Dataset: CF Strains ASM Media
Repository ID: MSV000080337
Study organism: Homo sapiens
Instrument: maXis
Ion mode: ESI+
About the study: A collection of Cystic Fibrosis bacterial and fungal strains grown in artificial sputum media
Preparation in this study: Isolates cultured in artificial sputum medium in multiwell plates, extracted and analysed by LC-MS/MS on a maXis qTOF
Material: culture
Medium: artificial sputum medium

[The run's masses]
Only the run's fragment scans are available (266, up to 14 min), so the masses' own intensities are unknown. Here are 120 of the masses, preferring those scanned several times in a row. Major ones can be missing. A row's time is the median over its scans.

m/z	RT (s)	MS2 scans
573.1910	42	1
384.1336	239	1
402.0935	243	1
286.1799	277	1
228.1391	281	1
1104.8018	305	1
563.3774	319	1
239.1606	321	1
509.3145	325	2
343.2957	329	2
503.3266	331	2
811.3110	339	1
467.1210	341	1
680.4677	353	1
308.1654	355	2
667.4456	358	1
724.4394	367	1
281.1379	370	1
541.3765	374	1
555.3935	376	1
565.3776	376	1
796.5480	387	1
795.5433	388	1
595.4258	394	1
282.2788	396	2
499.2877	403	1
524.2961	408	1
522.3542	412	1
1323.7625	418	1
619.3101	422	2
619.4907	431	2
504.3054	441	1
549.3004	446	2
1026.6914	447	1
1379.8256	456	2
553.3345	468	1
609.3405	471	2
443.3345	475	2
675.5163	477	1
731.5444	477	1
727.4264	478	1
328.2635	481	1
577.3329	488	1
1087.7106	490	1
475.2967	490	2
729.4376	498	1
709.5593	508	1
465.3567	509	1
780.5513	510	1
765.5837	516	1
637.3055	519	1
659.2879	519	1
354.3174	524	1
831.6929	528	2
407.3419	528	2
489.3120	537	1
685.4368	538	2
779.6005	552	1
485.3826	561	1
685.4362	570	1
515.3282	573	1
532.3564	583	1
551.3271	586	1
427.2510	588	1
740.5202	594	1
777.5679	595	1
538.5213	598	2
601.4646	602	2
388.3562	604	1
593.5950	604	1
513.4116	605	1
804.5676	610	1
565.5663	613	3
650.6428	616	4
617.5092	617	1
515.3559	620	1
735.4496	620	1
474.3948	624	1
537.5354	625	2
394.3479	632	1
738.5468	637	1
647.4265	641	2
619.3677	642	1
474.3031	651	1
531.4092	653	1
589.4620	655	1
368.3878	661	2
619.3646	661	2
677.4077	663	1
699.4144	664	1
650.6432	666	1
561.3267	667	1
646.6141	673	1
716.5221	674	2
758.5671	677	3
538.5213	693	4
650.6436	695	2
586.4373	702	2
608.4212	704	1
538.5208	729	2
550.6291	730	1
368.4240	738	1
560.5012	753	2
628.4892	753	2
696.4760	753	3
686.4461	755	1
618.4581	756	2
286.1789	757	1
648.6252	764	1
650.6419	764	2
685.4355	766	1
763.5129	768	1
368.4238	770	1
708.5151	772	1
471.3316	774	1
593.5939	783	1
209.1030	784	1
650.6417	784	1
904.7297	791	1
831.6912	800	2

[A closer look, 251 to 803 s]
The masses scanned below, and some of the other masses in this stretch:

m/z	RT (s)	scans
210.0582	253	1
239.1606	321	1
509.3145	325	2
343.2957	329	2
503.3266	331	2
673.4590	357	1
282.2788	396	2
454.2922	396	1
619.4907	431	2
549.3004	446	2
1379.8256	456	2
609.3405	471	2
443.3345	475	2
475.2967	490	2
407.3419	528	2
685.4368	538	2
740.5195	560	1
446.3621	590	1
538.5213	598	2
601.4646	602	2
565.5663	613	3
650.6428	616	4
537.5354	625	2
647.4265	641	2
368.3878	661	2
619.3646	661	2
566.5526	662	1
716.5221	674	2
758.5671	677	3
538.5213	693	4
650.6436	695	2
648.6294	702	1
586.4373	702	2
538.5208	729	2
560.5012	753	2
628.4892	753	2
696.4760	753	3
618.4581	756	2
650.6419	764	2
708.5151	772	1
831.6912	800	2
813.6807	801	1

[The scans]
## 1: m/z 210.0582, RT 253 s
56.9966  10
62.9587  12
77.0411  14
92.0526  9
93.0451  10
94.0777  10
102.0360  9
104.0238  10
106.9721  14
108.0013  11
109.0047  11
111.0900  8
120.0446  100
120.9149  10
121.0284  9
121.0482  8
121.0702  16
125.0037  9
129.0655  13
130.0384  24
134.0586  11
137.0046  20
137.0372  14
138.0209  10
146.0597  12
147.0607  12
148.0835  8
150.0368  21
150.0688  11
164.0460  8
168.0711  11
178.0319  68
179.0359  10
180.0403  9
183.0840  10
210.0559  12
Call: Likely formula C10H11NO2S ([M+H]+, ion C10H12NO2S+). Confidence 0.81.
Peak assignments:
  56.9966 C2HO2+
  102.0360 C4H8NS+
  120.0446 C7H6NO+ loss of C3H6OS
  121.0284 C7H5O2+ loss of C3H7NS
  137.0046 C7H5OS+ loss of C3H7NO
  146.0597 C9H8NO+ loss of CH4OS
  150.0368 C8H8NS+ loss of C2H4O2
  178.0319 C9H8NOS+ loss of CH4O
  210.0559 precursor

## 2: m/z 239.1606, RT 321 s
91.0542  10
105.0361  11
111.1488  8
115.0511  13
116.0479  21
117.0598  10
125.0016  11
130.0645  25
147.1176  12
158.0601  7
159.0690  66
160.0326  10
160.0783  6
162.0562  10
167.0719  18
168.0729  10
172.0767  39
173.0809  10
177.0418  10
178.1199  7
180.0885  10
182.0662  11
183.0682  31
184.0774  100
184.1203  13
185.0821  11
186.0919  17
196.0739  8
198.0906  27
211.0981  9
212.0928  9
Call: Not annotated.

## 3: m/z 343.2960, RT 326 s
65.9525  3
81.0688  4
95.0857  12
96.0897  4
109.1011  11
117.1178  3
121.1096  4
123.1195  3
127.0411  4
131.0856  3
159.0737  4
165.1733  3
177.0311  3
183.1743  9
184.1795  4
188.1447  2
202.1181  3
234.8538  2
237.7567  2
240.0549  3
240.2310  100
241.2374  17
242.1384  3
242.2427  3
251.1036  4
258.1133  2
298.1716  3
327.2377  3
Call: The ion is C19H39N2O3+. Confidence 1.00. Class: Carboxylic acids and derivatives.
Peak assignments:
  81.0688 C6H9+
  95.0857 C7H11+
  109.1011 C8H13+
  183.1743 C12H23O+
  240.2310 C15H30NO+

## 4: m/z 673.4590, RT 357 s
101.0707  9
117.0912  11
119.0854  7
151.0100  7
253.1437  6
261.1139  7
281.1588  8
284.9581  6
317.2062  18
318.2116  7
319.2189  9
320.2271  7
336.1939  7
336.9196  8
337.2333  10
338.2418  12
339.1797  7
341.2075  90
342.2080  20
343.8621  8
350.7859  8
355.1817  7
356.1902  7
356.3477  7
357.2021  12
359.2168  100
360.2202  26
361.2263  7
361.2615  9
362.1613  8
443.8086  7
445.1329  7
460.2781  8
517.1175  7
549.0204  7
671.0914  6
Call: Small ions: 119.0854 C9H11+, 101.0707 C4H9N2O+.

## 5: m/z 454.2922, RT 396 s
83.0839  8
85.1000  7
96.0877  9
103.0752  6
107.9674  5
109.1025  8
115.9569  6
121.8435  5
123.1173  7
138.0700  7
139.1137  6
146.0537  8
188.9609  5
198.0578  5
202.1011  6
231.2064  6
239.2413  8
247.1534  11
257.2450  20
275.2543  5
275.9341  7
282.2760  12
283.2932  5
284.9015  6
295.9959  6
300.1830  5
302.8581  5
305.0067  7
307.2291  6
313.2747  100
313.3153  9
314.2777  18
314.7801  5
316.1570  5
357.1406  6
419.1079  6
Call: Lipid: LPE 16:0 (C21H44NO7P, [M+H]+).
Peak assignments:
  85.1000 C6H13+
  103.0752 C5H11O2+
  109.1025 C8H13+
  123.1173 C9H15+
  307.2291 C19H31O3+
  313.2747 C19H37O3+

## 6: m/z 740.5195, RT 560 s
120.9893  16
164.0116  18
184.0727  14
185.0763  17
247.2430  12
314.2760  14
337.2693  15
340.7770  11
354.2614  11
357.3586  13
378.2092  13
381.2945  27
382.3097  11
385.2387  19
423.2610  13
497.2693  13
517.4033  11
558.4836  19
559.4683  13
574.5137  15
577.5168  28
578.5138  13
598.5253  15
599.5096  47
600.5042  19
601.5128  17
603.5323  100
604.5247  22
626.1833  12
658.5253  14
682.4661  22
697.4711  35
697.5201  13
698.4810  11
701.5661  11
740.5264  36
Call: phosphatidylethanolamine; PE 36:4; C41H74NO8P; [M+H]+. Sum composition; the individual chains are not resolved.
Peak assignments:
  164.0116 C4H7NO4P+
  247.2430 C18H31+
  354.2614 C20H36NO4+
  385.2387 C24H33O4+
  497.2693 C26H42O7P+
  517.4033 C29H58O5P+
  577.5168 C37H69O4+
  578.5138 C36H68NO4+
  603.5323 C39H71O4+
  697.5201 C40H74O7P+ loss of HNCO
  698.4810 C38H69NO8P+ loss of C3H6
  740.5264 precursor

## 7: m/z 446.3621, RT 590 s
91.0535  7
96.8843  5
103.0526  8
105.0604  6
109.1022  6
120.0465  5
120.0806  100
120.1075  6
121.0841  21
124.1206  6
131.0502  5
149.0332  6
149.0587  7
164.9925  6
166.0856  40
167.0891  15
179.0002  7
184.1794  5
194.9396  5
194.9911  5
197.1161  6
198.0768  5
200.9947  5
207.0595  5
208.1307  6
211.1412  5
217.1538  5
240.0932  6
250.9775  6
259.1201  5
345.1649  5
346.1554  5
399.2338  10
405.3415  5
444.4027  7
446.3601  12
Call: Likely formula C28H47NO3 ([M+H]+, ion C28H48NO3+). Confidence 0.93. Class: Carboxylic acids and derivatives.
Peak assignments:
  91.0535 C7H7+
  109.1022 C8H13+
  120.0806 C8H10N+
  131.0502 C9H7O+
  149.0587 C9H9O2+
  166.0856 C9H12NO2+
  197.1161 C11H17O3+
  446.3601 precursor
Possible structures for C28H47NO3 [M+H]+ (probability):
  2-(nonadecanoylamino)-3-phenylpropanoic acid, CCCCCCCCCCCCCCCCCCC(=O)NC(Cc1ccccc1)C(=O)O (in silico): 11%
  methyl (2S)-2-(octadecanoylamino)-3-phenylpropanoate, CCCCCCCCCCCCCCCCCC(=O)NC(Cc1ccccc1)C(=O)OC (in silico): 8%
  none of these: 81%

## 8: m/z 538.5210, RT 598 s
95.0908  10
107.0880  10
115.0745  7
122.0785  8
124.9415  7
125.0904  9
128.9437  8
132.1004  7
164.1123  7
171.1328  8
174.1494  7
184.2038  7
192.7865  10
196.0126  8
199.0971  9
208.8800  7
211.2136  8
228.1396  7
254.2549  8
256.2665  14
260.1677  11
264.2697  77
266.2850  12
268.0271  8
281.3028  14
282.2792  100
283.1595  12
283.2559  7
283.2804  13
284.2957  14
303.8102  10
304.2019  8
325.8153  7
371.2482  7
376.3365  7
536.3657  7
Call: Cer 18:1;O2/16:0, C34H67NO3, [M+H]+; ceramide by its class-specific fragments. Double-bond positions are not determined.
Peak assignments:
  115.0745 C6H11O2+
  174.1494 C9H20NO2+
  264.2697 C18H34N+
  266.2850 C18H36N+
  282.2792 C18H36NO+
  284.2957 C18H38NO+

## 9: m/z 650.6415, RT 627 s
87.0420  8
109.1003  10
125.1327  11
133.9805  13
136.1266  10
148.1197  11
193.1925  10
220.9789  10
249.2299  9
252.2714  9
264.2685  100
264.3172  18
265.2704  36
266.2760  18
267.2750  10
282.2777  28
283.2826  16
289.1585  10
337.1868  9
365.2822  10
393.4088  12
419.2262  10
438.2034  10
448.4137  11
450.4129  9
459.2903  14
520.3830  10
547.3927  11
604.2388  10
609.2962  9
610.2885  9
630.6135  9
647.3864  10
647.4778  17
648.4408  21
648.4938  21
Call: The fragments point to ceramide: Cer 18:1;O2/24:0, C42H83NO3, [M+H]+.
Peak assignments:
  109.1003 C8H13+
  125.1327 C9H17+
  264.2685 C18H34N+
  282.2777 C18H36NO+
  393.4088 C27H53O+

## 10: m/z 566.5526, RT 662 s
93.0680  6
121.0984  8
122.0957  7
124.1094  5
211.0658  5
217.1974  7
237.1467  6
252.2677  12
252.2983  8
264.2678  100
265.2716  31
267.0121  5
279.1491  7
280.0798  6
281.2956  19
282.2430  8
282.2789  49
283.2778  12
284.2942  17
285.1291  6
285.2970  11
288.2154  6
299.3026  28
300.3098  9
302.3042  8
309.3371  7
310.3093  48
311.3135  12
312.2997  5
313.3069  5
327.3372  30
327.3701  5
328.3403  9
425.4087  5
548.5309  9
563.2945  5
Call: Lipid: Cer 18:1;O2/18:0 (C36H71NO3, [M+H]+).
Peak assignments:
  122.0957 C8H12N+
  252.2677 C17H34N+
  264.2678 C18H34N+
  282.2430 C17H32NO2+
  282.2789 C18H36NO+
  284.2942 C18H38NO+
  302.3042 C18H40NO2+
  310.3093 C20H40NO+

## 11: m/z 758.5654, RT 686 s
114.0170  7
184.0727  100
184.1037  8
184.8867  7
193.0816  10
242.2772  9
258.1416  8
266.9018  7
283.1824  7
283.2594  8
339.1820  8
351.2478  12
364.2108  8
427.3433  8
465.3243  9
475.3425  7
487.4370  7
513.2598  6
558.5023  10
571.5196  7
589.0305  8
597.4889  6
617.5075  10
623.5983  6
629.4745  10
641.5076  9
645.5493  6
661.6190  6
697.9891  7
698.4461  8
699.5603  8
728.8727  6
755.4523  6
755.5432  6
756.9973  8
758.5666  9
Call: phosphatidylcholine; PC 34:2; C42H80NO8P; [M+H]+. Only the total of carbons and double bonds is known.
Peak assignments:
  184.0727 C5H15NO4P+
  364.2108 C20H30NO5+
  427.3433 C25H47O5+
  487.4370 C29H59O5+
  571.5196 C35H72O3P+
  617.5075 C39H70O3P+
  623.5983 C40H79O4+
  645.5493 C41H73O5+
  758.5666 precursor

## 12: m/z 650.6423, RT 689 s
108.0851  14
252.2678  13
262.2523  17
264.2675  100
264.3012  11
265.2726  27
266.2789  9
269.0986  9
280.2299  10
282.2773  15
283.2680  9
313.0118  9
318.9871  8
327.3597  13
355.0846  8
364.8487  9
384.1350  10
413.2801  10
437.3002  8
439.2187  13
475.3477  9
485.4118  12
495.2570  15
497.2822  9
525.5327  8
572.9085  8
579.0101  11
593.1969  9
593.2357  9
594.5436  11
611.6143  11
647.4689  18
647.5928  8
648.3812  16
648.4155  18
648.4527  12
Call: Fragments are those of a ceramide. Mass fits Cer 18:1;O2/24:0, C42H83NO3, as [M+H]+. Double-bond positions are not determined.
Peak assignments:
  252.2678 C17H34N+
  262.2523 C18H32N+
  264.2675 C18H34N+
  282.2773 C18H36NO+
  327.3597 C22H47O+

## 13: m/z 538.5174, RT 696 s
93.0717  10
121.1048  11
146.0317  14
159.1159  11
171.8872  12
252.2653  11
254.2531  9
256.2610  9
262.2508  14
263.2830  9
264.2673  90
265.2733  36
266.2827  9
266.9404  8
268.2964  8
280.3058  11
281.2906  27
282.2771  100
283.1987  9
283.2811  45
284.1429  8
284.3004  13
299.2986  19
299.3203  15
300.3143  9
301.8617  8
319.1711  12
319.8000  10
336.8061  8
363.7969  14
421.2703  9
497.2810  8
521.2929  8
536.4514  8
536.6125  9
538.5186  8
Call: The fragments point to ceramide: Cer 18:1;O2/16:0, C34H67NO3, [M+H]+. Double-bond positions are not determined.
Peak assignments:
  159.1159 C12H15+
  262.2508 C18H32N+
  264.2673 C18H34N+
  266.2827 C18H36N+
  282.2771 C18H36NO+
  538.5186 precursor

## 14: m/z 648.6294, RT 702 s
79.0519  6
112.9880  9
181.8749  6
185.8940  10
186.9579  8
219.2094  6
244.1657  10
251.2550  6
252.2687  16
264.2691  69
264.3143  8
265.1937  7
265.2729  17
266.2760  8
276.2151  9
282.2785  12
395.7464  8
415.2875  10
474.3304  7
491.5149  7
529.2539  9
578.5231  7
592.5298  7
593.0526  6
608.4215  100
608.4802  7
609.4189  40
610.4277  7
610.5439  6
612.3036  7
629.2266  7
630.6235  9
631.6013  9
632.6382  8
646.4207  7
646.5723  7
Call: Level 3: Cer 18:1;O2/24:1 | C42H81NO3 | [M+H]+.
Peak assignments:
  219.2094 C16H27+
  252.2687 C17H34N+
  264.2691 C18H34N+
  282.2785 C18H36NO+
  491.5149 C34H67O+
  630.6235 C42H80NO2+ loss of H2O
  631.6013 C42H79O3+ loss of NH3

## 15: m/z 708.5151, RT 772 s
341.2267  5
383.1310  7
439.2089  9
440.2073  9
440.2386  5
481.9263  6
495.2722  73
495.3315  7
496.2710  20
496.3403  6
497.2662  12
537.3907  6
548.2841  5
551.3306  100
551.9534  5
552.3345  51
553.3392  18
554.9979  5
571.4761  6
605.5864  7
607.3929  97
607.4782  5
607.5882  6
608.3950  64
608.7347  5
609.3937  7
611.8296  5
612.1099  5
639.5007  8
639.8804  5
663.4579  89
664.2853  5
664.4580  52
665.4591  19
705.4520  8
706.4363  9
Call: Candidate ion formulas, none certain: C37H75NO9P+ 0.25. Precursor loses C2H7N to 663.4579.

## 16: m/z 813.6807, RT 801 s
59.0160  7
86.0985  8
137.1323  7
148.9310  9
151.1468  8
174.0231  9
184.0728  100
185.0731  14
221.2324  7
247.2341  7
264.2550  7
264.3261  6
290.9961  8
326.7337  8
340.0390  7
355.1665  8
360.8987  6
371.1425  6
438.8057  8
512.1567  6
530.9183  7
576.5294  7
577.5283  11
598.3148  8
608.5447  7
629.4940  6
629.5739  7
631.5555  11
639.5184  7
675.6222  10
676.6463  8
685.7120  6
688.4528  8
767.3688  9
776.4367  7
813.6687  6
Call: Lipid: SM 42:2;O2 (C47H93N2O6P, [M+H]+). Only the total of carbons and double bonds is known.
Peak assignments:
  137.1323 C10H17+
  151.1468 C11H19+
  184.0728 C5H15NO4P+
  629.4940 C36H70O6P+
  631.5555 C36H76N2O4P+
  639.5184 C37H72N2O4P+

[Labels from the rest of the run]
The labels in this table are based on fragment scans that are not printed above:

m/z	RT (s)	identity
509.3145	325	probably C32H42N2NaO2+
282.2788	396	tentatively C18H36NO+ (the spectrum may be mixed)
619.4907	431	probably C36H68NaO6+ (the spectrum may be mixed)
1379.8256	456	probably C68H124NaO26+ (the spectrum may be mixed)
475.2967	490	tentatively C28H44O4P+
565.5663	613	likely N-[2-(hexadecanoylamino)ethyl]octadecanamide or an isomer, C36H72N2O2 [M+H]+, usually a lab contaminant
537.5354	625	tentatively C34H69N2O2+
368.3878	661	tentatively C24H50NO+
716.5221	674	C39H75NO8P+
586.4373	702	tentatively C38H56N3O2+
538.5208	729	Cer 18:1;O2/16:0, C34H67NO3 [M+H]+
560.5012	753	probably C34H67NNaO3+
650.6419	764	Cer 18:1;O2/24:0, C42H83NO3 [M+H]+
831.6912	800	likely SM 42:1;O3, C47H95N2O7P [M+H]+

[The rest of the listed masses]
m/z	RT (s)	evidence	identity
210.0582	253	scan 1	probably C10H11NO2S [M+H]+
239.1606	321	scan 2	unlabelled
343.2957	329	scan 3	C19H39N2O3+
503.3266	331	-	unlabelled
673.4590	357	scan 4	unlabelled
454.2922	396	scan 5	LPE 16:0, C21H44NO7P [M+H]+
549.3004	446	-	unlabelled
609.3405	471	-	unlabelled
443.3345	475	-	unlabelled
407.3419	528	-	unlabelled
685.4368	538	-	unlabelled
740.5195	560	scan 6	PE 36:4, C41H74NO8P [M+H]+
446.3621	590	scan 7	probably C28H47NO3 [M+H]+
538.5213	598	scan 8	Cer 18:1;O2/16:0, C34H67NO3 [M+H]+
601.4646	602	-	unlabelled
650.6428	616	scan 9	Cer 18:1;O2/24:0, C42H83NO3 [M+H]+
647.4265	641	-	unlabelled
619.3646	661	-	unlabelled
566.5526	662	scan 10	Cer 18:1;O2/18:0, C36H71NO3 [M+H]+
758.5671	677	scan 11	PC 34:2, C42H80NO8P [M+H]+
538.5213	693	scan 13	Cer 18:1;O2/16:0, C34H67NO3 [M+H]+
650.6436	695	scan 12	Cer 18:1;O2/24:0, C42H83NO3 [M+H]+
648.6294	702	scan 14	Cer 18:1;O2/24:1, C42H81NO3 [M+H]+
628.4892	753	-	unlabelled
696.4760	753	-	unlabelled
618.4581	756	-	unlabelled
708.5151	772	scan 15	unlabelled
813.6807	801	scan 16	SM 42:2;O2, C47H93N2O6P [M+H]+